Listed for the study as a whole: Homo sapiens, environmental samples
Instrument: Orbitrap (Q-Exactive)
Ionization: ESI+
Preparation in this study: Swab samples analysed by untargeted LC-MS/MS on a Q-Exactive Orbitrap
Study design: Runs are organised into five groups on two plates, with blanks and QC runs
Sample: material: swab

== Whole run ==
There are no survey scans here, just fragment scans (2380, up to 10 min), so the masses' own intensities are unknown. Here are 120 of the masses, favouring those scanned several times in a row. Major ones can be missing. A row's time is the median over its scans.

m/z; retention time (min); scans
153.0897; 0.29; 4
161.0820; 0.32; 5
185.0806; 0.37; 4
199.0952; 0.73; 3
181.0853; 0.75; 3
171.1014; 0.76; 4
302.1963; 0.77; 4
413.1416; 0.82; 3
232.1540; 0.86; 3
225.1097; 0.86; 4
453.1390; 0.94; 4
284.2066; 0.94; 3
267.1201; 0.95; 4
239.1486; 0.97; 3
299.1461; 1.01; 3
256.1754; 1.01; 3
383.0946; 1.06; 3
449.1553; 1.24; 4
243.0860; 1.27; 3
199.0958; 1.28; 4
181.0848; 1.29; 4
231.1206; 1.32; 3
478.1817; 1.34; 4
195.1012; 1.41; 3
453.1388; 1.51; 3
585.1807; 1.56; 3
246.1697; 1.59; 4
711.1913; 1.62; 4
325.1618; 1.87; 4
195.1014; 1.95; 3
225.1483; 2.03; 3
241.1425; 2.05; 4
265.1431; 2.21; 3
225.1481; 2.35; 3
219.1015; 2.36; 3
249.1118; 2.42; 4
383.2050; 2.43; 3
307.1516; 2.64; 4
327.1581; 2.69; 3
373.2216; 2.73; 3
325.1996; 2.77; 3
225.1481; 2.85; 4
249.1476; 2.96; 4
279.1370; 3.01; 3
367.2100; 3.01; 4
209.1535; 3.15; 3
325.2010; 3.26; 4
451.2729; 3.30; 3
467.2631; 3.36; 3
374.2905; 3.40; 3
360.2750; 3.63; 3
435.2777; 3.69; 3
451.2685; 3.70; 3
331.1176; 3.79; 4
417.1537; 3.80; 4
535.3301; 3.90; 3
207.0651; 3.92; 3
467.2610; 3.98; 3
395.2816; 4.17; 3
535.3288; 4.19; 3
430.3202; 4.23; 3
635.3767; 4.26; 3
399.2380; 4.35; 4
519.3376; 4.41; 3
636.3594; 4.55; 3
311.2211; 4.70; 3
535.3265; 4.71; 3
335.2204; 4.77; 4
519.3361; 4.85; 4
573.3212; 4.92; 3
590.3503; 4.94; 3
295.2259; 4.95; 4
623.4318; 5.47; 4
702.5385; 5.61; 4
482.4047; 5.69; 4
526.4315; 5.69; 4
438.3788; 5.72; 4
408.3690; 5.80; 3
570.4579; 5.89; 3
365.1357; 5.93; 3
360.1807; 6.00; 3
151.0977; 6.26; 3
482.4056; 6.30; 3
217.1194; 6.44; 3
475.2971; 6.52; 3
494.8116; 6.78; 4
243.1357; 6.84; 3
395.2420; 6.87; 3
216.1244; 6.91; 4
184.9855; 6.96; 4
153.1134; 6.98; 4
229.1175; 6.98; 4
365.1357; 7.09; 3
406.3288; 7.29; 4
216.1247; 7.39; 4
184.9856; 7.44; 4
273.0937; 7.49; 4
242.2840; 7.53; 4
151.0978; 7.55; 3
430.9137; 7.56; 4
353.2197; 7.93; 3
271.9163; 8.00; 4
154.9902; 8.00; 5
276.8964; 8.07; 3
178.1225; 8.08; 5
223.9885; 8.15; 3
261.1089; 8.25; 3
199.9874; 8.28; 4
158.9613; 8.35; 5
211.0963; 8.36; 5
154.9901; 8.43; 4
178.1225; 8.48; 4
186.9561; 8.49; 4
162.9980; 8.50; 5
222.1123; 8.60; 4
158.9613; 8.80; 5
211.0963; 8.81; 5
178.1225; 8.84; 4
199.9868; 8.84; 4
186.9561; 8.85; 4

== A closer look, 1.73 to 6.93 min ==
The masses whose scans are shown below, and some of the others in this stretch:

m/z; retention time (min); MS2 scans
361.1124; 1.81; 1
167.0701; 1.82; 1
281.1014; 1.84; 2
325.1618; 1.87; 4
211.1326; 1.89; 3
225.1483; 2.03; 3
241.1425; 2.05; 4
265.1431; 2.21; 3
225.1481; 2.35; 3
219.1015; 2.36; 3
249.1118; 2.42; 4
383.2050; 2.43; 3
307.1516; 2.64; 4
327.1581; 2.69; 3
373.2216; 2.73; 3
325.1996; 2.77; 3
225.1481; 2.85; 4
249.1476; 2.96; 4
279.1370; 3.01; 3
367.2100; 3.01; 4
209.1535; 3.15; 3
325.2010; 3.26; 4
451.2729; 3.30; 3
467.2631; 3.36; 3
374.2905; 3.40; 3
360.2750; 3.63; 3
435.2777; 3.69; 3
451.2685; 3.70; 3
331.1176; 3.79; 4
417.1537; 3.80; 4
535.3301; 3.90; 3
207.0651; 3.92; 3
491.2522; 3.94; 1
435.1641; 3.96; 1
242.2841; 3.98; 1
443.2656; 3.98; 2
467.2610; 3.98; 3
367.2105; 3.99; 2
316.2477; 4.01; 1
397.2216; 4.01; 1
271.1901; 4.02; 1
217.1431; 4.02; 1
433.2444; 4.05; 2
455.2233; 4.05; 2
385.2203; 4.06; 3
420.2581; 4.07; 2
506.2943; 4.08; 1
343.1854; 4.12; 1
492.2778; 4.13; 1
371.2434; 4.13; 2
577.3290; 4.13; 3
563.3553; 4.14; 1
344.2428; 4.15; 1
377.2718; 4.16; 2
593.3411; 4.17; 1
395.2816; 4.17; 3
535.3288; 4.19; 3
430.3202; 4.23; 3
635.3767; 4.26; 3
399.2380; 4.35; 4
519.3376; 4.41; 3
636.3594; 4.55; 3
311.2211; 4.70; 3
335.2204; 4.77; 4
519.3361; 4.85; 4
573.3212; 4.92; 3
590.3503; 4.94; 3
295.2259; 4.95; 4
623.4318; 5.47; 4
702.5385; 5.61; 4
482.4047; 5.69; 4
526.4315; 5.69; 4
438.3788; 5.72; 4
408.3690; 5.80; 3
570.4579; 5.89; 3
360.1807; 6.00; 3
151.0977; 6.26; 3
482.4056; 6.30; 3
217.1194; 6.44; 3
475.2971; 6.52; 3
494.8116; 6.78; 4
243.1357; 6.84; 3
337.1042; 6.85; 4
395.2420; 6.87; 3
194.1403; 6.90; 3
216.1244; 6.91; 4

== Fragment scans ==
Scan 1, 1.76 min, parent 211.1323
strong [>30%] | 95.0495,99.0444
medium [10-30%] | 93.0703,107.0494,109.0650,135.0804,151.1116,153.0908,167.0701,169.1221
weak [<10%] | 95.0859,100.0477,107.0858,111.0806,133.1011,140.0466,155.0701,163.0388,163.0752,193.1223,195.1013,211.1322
The ion is C12H19O3+. Confidence 1.00.
Peak formulas, by exact mass:
93.0703 = C7H9+ (loss of C5H10O3)
95.0495 = C6H7O+ (loss of C6H12O2)
95.0859 = C7H11+ (loss of C5H8O3)
99.0444 = C5H7O2+ (loss of C7H12O)
107.0494 = C7H7O+ (loss of C5H12O2)
107.0858 = C8H11+ (loss of C4H8O3)
109.0650 = C7H9O+ (loss of C5H10O2)
111.0806 = C7H11O+ (loss of C5H8O2)
151.1116 = C10H15O+ (loss of C2H4O2)
155.0701 = C8H11O3+ (loss of C4H8)
163.0752 = C10H11O2+
167.0701 = C9H11O3+ (loss of C3H8)
169.1221 = C10H17O2+ (loss of C2H2O)
193.1223 = C12H17O2+ (loss of H2O)
195.1013 = C11H15O3+ (loss of CH4)
211.1322 = C12H19O3+ (precursor)

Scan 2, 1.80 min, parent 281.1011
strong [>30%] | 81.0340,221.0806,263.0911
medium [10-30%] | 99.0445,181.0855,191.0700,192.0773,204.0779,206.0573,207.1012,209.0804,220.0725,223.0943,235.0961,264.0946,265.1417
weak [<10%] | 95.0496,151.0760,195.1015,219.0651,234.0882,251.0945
Best ion formula, uncertain: C14H17O6+. Confidence 0.88.
Peak formulas, by exact mass:
81.0340 = C5H5O+
95.0496 = C6H7O+ (loss of C8H10O5)
99.0445 = C5H7O2+ (loss of C9H10O4)
151.0760 = C9H11O2+ (loss of C5H6O4)
181.0855 = C10H13O3+ (loss of C4H4O3)
191.0700 = C11H11O3+ (loss of C3H6O3)
192.0773 = C11H12O3+•
195.1015 = C11H15O3+ (loss of C3H2O3)
204.0779 = C12H12O3+•
206.0573 = C11H10O4+•
207.1012 = C12H15O3+ (loss of C2H2O3)
209.0804 = C11H13O4+ (loss of C3H4O2)
219.0651 = C12H11O4+ (loss of C2H6O2)
220.0725 = C12H12O4+•
221.0806 = C12H13O4+ (loss of C2H4O2)
235.0961 = C13H15O4+ (loss of CH2O2)
263.0911 = C14H15O5+ (loss of H2O)

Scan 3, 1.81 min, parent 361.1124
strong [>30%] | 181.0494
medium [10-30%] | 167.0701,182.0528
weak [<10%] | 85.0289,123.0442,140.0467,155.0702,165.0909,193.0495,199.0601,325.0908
Ion C15H21O10+, likely [M+H]+ of C15H20O10; structure open. Confidence 1.00.
Candidates for C15H20O10 [M+H]+, with the chance of each:
COc1cc(C(=O)OCC2OC(O)C(O)C(O)C2O)cc(OC)c1O (0.32)
COc1cc(C(=O)C2(O)OC(CO)C(O)C(O)C2O)cc(OC)c1O (0.05)
COc1cc(C(=O)OCC(O)C(O)C(O)C(O)C=O)cc(OC)c1O (in silico) (0.03)
something else (0.60)
Peak formulas, by exact mass:
123.0442 = C7H7O2+
155.0702 = C8H11O3+
167.0701 = C9H11O3+ (loss of C6H10O7)
181.0494 = C9H9O4+ (loss of C6H12O6)
199.0601 = C9H11O5+ (loss of C6H10O5)

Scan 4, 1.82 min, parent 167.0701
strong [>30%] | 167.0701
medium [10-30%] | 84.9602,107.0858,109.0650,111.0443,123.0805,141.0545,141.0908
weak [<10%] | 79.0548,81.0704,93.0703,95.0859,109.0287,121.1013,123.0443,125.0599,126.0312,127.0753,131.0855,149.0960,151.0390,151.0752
The ion is C9H11O3+. Confidence 1.00.
Peak formulas, by exact mass:
79.0548 = C6H7+ (loss of C3H4O3)
81.0704 = C6H9+ (loss of C3H2O3)
93.0703 = C7H9+ (loss of C2H2O3)
95.0859 = C7H11+ (loss of C2O3)
109.0287 = C6H5O2+ (loss of C3H6O)
109.0650 = C7H9O+ (loss of C2H2O2)
111.0443 = C6H7O2+ (loss of C3H4O)
123.0443 = C7H7O2+ (loss of C2H4O)
125.0599 = C7H9O2+ (loss of C2H2O)
126.0312 = C6H6O3+•
141.0545 = C7H9O3+ (loss of C2H2)
151.0390 = C8H7O3+ (loss of CH4)
167.0701 = C9H11O3+ (precursor)

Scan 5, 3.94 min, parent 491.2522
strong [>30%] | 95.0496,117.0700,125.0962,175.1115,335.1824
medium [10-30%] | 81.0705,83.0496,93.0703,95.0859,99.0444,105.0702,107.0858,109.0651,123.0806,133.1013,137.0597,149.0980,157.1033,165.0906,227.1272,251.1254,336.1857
Small ions: 117.0700 C9H9+, 109.0651 C7H9O+, 107.0858 C8H11+, 105.0702 C8H9+, 99.0444 C5H7O2+, 95.0859 C7H11+, 95.0496 C6H7O+, 93.0703 C7H9+, 83.0496 C5H7O+, 81.0705 C6H9+. No confident formula. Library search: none.

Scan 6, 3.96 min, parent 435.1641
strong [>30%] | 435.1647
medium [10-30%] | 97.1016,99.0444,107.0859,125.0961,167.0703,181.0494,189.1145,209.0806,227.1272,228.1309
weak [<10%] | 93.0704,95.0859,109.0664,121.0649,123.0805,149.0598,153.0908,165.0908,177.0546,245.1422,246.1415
Best ion formula, uncertain: C22H27O9+. This ion alone may not settle the call. Confidence 0.75.
Peak formulas, by exact mass:
93.0704 = C7H9+
95.0859 = C7H11+
97.1016 = C7H13+
99.0444 = C5H7O2+
107.0859 = C8H11+
121.0649 = C8H9O+
149.0598 = C9H9O2+
165.0908 = C10H13O2+
167.0703 = C9H11O3+
177.0546 = C10H9O3+
181.0494 = C9H9O4+
209.0806 = C11H13O4+
227.1272 = C12H19O4+
246.1415 = C19H18+•
435.1647 = C22H27O9+ (precursor)

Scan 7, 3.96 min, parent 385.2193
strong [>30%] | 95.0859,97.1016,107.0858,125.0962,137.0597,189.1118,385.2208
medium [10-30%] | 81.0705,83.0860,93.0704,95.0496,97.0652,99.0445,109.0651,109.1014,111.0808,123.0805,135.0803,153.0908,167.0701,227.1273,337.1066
Best ion formula, uncertain: C18H34NaO7+. This ion alone may not settle the call. Confidence 0.55.
Peak formulas, by exact mass:
81.0705 = C6H9+
83.0860 = C6H11+
93.0704 = C7H9+
95.0496 = C6H7O+
95.0859 = C7H11+
97.0652 = C6H9O+
97.1016 = C7H13+
99.0445 = C5H7O2+
107.0858 = C8H11+
109.0651 = C7H9O+
109.1014 = C8H13+
111.0808 = C7H11O+
137.0597 = C8H9O2+
167.0701 = C9H11O3+
189.1118 = C9H17O4+ (loss of C9H17NaO3)
227.1273 = C12H19O4+
385.2208 = C18H34NaO7+ (precursor)

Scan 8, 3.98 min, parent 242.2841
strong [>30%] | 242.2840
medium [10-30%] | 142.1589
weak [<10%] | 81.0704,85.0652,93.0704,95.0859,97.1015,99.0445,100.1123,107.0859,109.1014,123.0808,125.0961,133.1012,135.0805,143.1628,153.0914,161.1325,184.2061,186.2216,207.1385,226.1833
Tentatively Tetrabutylammonium, CCCC[N+](CCCC)(CCCC)CCCC (C16H36N, [M]+).

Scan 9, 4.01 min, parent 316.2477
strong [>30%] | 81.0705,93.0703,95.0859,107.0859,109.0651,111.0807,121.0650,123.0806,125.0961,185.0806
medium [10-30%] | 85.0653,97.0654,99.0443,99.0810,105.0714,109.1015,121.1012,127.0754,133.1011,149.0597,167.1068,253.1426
Ion C17H34NO4+, likely [M+NH4]+ of C17H30O4; structure open. Confidence 0.79.
Peak formulas, by exact mass:
81.0705 = C6H9+
85.0653 = C5H9O+
93.0703 = C7H9+
95.0859 = C7H11+
97.0654 = C6H9O+
99.0443 = C5H7O2+
99.0810 = C6H11O+
107.0859 = C8H11+
109.0651 = C7H9O+
109.1015 = C8H13+
111.0807 = C7H11O+
121.0650 = C8H9O+
127.0754 = C7H11O2+ (loss of C10H23NO2)
149.0597 = C9H9O2+
167.1068 = C10H15O2+

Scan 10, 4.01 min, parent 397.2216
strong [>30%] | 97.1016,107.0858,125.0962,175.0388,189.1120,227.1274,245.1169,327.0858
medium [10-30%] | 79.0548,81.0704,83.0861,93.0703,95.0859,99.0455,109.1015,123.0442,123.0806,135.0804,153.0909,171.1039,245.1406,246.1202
Small ions: 123.0442 C7H7O2+, 109.1015 C8H13+, 107.0858 C8H11+, 97.1016 C7H13+, 95.0859 C7H11+, 93.0703 C7H9+, 83.0861 C6H11+, 81.0704 C6H9+, 79.0548 C6H7+. No confident formula. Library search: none.

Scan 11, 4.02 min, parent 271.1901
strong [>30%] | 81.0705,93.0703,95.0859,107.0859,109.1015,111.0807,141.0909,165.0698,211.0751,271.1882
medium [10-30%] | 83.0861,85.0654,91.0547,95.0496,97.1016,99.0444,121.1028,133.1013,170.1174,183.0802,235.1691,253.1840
Neutral losses: 2 H2O to 235.1691. Small ions: 141.0909 C8H13O2+, 111.0807 C7H11O+, 109.1015 C8H13+, 107.0859 C8H11+, 99.0444 C5H7O2+, 97.1016 C7H13+, 95.0859 C7H11+, 95.0496 C6H7O+, 93.0703 C7H9+, 85.0654 C5H9O+, 83.0861 C6H11+, 81.0705 C6H9+. No confident formula. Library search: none.

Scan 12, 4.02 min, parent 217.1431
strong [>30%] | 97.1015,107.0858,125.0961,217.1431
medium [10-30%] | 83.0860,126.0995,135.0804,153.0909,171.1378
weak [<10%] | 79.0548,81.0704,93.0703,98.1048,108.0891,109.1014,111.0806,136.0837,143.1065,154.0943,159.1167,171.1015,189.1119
Tentatively azelaic acid monoethyl ester, CCOC(=O)CCCCCCCC(=O)O (C11H20O4, [M+H]+). Confidence 0.55.
Candidates for C11H20O4 [M+H]+, with the chance of each:
azelaic acid monoethyl ester, CCOC(=O)CCCCCCCC(=O)O (0.55)
Undecanedioic acid, O=C(O)CCCCCCCCCC(=O)O (0.03)
something else (0.42)
Peak formulas, by exact mass:
79.0548 = C6H7+
81.0704 = C6H9+ (loss of C5H12O4)
83.0860 = C6H11+ (loss of C5H10O4)
93.0703 = C7H9+
97.1015 = C7H13+ (loss of C4H8O4)
107.0858 = C8H11+
109.1014 = C8H13+ (loss of C3H8O4)
143.1065 = C8H15O2+ (loss of C3H6O2)
171.1015 = C9H15O3+ (loss of C2H6O)
171.1378 = C10H19O2+ (loss of CH2O2)
189.1119 = C9H17O4+ (loss of C2H4)
217.1431 = C11H21O4+ (precursor)

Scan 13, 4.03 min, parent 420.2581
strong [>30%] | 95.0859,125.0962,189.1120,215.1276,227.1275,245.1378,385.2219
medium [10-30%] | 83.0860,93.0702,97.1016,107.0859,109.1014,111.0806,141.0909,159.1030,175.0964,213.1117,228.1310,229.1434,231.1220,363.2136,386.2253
Best ion formula, uncertain: C20H38NO8+.
Peak formulas, by exact mass:
83.0860 = C6H11+
93.0702 = C7H9+
95.0859 = C7H11+
97.1016 = C7H13+
107.0859 = C8H11+
109.1014 = C8H13+
111.0806 = C7H11O+
141.0909 = C8H13O2+
175.0964 = C8H15O4+
189.1120 = C9H17O4+
213.1117 = C11H17O4+
215.1276 = C11H19O4+
227.1275 = C12H19O4+ (loss of C8H19NO4)
229.1434 = C12H21O4+ (loss of C8H17NO4)
231.1220 = C11H19O5+ (loss of C9H19NO3)
245.1378 = C12H21O5+ (loss of C8H17NO3)
385.2219 = C20H33O7+ (loss of H2O + NH3)

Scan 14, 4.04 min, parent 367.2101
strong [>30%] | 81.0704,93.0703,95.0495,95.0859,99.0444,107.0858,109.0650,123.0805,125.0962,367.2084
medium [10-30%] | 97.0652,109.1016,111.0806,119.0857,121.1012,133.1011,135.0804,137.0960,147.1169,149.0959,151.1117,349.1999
Neutral losses: H2O to 349.1999. Formula candidates: C20H31O6+ 0.84. If C20H31O6+: assigned product ions: 349.1999 C20H29O5+, 151.1117 C10H15O+, 147.1169 C11H15+, 137.0960 C9H13O+, 119.0857 C9H11+, 111.0806 C7H11O+, 109.1016 C8H13+, 109.0650 C7H9O+, 107.0858 C8H11+, 99.0444 C5H7O2+, 97.0652 C6H9O+, 95.0859 C7H11+, 95.0495 C6H7O+, 93.0703 C7H9+, 81.0704 C6H9+. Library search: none.

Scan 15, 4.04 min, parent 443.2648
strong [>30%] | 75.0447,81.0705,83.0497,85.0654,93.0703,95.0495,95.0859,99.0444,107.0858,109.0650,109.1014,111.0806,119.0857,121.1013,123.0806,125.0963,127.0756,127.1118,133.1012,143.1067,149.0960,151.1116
Best ion formula, uncertain: C23H39O8+. This scan alone may not settle the call. Confidence 0.69.
Peak formulas, by exact mass:
75.0447 = C3H7O2+
81.0705 = C6H9+
83.0497 = C5H7O+
85.0654 = C5H9O+
93.0703 = C7H9+
95.0495 = C6H7O+
95.0859 = C7H11+
99.0444 = C5H7O2+
107.0858 = C8H11+
109.0650 = C7H9O+
109.1014 = C8H13+
111.0806 = C7H11O+
119.0857 = C9H11+
127.0756 = C7H11O2+
127.1118 = C8H15O+
143.1067 = C8H15O2+
151.1116 = C10H15O+

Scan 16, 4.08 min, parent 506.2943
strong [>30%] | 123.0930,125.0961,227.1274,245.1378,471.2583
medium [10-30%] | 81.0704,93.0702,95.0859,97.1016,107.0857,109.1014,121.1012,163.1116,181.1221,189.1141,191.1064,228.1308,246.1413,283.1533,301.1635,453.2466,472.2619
Best ion formula, uncertain: C24H44NO10+. Confidence 0.88.
Peak formulas, by exact mass:
81.0704 = C6H9+
93.0702 = C7H9+
95.0859 = C7H11+
97.1016 = C7H13+
107.0857 = C8H11+
109.1014 = C8H13+
163.1116 = C11H15O+
181.1221 = C11H17O2+
189.1141 = C12H15NO+•
191.1064 = C12H15O2+
227.1274 = C12H19O4+
245.1378 = C12H21O5+
283.1533 = C15H23O5+
301.1635 = C15H25O6+
471.2583 = C24H39O9+ (loss of H2O + NH3)

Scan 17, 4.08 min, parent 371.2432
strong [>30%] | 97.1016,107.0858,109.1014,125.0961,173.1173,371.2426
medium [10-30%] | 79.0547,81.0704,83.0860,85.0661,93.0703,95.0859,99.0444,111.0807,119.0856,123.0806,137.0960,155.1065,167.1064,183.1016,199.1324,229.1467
Best ion formula, uncertain: C20H35O6+. This scan alone may not settle the call. Confidence 0.67.
Peak formulas, by exact mass:
79.0547 = C6H7+
81.0704 = C6H9+
83.0860 = C6H11+
93.0703 = C7H9+
95.0859 = C7H11+
97.1016 = C7H13+
99.0444 = C5H7O2+
107.0858 = C8H11+
109.1014 = C8H13+
111.0807 = C7H11O+
119.0856 = C9H11+
137.0960 = C9H13O+
155.1065 = C9H15O2+
167.1064 = C10H15O2+
173.1173 = C9H17O3+ (loss of C11H18O3)
183.1016 = C10H15O3+ (loss of C10H20O3)
199.1324 = C11H19O3+ (loss of C9H16O3)
371.2426 = C20H35O6+ (precursor)

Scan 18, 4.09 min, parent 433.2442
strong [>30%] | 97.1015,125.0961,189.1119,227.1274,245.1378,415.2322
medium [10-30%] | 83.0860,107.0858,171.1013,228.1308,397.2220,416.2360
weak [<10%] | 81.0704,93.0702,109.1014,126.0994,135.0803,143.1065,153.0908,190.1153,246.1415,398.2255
Likely magnesium adduct ion: MgC18H39N3O5S+. Confidence 0.54.

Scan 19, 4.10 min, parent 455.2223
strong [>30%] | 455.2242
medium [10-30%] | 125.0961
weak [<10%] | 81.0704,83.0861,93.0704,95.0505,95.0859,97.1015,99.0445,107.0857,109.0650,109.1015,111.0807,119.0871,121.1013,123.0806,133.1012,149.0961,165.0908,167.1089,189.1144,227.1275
Best ion formula, uncertain: C21H36NaO9+.
Peak formulas, by exact mass:
81.0704 = C6H9+
83.0861 = C6H11+
93.0704 = C7H9+
95.0859 = C7H11+
97.1015 = C7H13+
99.0445 = C5H7O2+
107.0857 = C8H11+
109.0650 = C7H9O+
109.1015 = C8H13+
111.0807 = C7H11O+
165.0908 = C10H13O2+
227.1275 = C12H19O4+
455.2242 = C21H36NaO9+ (precursor)

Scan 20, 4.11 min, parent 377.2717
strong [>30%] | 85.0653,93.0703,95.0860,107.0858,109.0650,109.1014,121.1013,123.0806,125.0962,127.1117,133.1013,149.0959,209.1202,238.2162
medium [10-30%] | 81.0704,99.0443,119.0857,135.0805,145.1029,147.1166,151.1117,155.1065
Small ions: 151.1117 C10H15O+, 147.1166 C11H15+, 127.1117 C8H15O+, 119.0857 C9H11+, 109.1014 C8H13+, 109.0650 C7H9O+, 107.0858 C8H11+, 99.0443 C5H7O2+, 95.0860 C7H11+, 93.0703 C7H9+, 85.0653 C5H9O+, 81.0704 C6H9+. No confident formula. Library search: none.

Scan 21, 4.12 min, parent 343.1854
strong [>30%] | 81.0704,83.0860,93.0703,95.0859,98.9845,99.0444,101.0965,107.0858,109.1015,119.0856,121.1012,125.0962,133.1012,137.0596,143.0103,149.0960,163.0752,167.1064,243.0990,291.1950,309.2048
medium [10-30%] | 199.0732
Small ions: 119.0856 C9H11+, 109.1015 C8H13+, 107.0858 C8H11+, 101.0965 C6H13O+, 99.0444 C5H7O2+, 95.0859 C7H11+, 93.0703 C7H9+, 83.0860 C6H11+, 81.0704 C6H9+. No confident formula. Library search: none.

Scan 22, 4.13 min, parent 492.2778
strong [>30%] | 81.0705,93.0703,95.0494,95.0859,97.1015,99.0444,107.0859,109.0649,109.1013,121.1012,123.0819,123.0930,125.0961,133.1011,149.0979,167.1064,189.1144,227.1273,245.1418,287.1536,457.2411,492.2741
Neutral losses: H2O + NH3 to 457.2411. Small ions: 109.1013 C8H13+, 109.0649 C7H9O+, 107.0859 C8H11+, 99.0444 C5H7O2+, 97.1015 C7H13+, 95.0859 C7H11+, 95.0494 C6H7O+, 93.0703 C7H9+, 81.0705 C6H9+. No confident formula. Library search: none.

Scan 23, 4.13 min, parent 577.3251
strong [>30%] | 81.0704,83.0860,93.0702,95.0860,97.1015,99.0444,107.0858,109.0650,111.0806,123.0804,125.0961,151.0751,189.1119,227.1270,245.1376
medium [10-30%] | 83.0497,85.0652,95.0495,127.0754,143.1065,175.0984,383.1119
Small ions: 127.0754 C7H11O2+, 111.0806 C7H11O+, 109.0650 C7H9O+, 107.0858 C8H11+, 99.0444 C5H7O2+, 97.1015 C7H13+, 95.0860 C7H11+, 95.0495 C6H7O+, 93.0702 C7H9+, 85.0652 C5H9O+, 83.0860 C6H11+, 83.0497 C5H7O+, 81.0704 C6H9+. No confident formula. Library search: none.

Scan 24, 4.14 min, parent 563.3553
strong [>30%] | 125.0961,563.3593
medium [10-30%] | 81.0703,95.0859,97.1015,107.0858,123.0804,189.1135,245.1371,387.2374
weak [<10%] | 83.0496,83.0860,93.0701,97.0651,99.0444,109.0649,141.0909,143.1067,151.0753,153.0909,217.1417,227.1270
Small ions: 143.1067 C8H15O2+, 141.0909 C8H13O2+, 109.0649 C7H9O+, 107.0858 C8H11+, 99.0444 C5H7O2+, 97.1015 C7H13+, 97.0651 C6H9O+, 95.0859 C7H11+, 93.0701 C7H9+, 83.0860 C6H11+, 83.0496 C5H7O+, 81.0703 C6H9+. No confident formula. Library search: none.

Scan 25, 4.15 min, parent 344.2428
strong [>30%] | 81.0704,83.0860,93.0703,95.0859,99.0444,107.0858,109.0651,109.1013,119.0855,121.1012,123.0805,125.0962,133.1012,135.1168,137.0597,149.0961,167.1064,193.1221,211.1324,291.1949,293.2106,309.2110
Best ion formula, uncertain: C18H34NO5+. Confidence 0.81.
Peak formulas, by exact mass:
81.0704 = C6H9+
83.0860 = C6H11+
93.0703 = C7H9+
95.0859 = C7H11+
99.0444 = C5H7O2+
107.0858 = C8H11+
109.0651 = C7H9O+
109.1013 = C8H13+
119.0855 = C9H11+
135.1168 = C10H15+
137.0597 = C8H9O2+
167.1064 = C10H15O2+ (loss of C8H19NO3)
211.1324 = C12H19O3+ (loss of C6H15NO2)
291.1949 = C18H27O3+ (loss of 2 H2O + NH3)

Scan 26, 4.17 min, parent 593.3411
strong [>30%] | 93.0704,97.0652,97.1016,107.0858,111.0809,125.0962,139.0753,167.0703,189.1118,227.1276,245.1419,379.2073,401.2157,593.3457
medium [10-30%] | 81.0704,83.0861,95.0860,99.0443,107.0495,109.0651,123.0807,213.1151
Small ions: 111.0809 C7H11O+, 109.0651 C7H9O+, 107.0858 C8H11+, 107.0495 C7H7O+, 99.0443 C5H7O2+, 97.1016 C7H13+, 97.0652 C6H9O+, 95.0860 C7H11+, 93.0704 C7H9+, 83.0861 C6H11+, 81.0704 C6H9+. No confident formula. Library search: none.

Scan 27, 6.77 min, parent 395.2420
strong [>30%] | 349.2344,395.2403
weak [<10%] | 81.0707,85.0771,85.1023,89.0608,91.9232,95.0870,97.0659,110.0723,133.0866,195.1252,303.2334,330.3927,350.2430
Best ion formula, uncertain: C20H36NaO6+. This scan alone may not settle the call. Confidence 0.66.
Peak formulas, by exact mass:
81.0707 = C6H9+
303.2334 = C20H31O2+
349.2344 = C19H34NaO4+ (loss of CH2O2)
395.2403 = C20H36NaO6+ (precursor)

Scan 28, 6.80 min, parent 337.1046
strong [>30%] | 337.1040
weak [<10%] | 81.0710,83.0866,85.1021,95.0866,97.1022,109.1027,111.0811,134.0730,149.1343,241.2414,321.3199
Best ion formula, uncertain: C18H18NaO5+. This scan alone may not settle the call. Confidence 0.75.
Peak formulas, by exact mass:
83.0866 = C6H11+
85.1021 = C6H13+
95.0866 = C7H11+
97.1022 = C7H13+
111.0811 = C7H11O+
134.0730 = C9H10O+•
337.1040 = C18H18NaO5+ (precursor)

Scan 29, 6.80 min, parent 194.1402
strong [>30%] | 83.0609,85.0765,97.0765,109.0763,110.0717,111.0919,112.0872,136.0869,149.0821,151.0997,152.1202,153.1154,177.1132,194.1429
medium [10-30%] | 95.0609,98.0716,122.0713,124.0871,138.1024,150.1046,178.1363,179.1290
Neutral losses: NH3 to 177.1132, C2H7N to 149.0821. Formula candidates: C9H16N5+ 0.82. If right, neutral C9H15N5, [M+H]+. If C9H16N5+: peaks explained: 149.0821 C7H9N4+, 138.1024 C7H12N3+, 136.0869 C7H10N3+, 124.0871 C6H10N3+, 122.0713 C6H8N3+, 112.0872 C5H10N3+, 111.0919 C6H11N2+, 110.0717 C5H8N3+, 109.0763 C6H9N2+, 98.0716 C4H8N3+, 97.0765 C5H9N2+, 95.0609 C5H7N2+, 85.0765 C4H9N2+, 83.0609 C4H7N2+. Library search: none.

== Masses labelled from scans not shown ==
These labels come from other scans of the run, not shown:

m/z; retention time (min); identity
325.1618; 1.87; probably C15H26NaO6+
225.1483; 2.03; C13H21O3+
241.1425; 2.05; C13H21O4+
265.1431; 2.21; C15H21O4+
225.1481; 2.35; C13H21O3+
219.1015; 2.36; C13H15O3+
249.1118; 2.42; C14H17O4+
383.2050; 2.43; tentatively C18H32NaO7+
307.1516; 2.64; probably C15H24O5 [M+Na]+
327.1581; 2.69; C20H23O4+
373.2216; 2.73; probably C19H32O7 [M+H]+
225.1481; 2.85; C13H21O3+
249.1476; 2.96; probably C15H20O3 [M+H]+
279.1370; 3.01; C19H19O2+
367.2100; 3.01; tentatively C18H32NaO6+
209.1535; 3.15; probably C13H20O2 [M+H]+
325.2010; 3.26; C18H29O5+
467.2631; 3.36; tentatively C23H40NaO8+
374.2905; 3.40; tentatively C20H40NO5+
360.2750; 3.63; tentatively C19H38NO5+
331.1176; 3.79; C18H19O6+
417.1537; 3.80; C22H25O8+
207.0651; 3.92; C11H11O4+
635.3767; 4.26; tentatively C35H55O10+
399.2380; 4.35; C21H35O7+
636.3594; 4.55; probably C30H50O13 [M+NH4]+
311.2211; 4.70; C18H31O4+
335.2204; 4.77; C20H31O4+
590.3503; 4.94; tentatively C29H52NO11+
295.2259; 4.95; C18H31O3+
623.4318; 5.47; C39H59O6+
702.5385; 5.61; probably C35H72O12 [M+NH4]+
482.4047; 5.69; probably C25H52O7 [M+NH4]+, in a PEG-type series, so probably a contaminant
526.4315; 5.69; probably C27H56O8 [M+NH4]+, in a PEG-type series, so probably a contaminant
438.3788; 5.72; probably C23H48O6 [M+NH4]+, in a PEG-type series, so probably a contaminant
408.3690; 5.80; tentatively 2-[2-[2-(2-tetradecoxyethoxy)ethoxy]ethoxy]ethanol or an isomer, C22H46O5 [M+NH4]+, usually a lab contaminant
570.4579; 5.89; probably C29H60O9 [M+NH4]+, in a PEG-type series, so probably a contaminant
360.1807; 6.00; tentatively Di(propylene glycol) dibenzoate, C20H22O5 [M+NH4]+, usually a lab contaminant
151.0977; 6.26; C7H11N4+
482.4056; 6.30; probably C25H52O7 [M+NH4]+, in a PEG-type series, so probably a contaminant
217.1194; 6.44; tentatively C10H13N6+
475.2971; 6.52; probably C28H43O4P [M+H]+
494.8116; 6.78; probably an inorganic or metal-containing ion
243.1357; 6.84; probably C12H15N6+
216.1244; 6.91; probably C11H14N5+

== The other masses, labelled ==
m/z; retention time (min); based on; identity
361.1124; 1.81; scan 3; probably C15H20O10 [M+H]+
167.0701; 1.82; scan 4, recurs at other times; C9H11O3+ (perhaps background, or a peak's tail)
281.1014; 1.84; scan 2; tentatively C14H17O6+
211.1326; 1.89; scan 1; C12H19O3+
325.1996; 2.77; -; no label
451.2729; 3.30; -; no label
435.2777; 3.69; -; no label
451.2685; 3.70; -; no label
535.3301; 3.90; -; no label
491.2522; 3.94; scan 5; no label
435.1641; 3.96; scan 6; tentatively C22H27O9+
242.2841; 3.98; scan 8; tentatively Tetrabutylammonium, C16H36N [M]+, usually a lab contaminant
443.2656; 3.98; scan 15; tentatively C23H39O8+
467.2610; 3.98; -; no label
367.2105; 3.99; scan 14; no label
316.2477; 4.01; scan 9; probably C17H30O4 [M+NH4]+
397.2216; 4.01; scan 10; no label
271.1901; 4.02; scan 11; no label
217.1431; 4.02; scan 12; tentatively azelaic acid monoethyl ester, C11H20O4 [M+H]+
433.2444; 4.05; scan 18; probably a magnesium adduct ion
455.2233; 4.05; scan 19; tentatively C21H36NaO9+
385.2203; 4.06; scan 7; tentatively C18H34NaO7+
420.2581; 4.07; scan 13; tentatively C20H38NO8+
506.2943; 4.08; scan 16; tentatively C24H44NO10+
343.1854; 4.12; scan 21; no label
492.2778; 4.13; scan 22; no label
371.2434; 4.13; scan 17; tentatively C20H35O6+
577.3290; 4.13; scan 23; no label
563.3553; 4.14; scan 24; no label
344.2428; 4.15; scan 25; tentatively C18H34NO5+
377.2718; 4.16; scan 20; no label
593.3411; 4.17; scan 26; no label
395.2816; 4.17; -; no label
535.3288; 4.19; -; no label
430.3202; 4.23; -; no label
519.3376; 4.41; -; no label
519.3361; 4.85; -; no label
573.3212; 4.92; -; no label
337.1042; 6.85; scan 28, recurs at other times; tentatively C18H18NaO5+ (perhaps background, or a peak's tail)
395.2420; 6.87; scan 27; tentatively C20H36NaO6+
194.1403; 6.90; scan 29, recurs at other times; no label (perhaps background, or a peak's tail)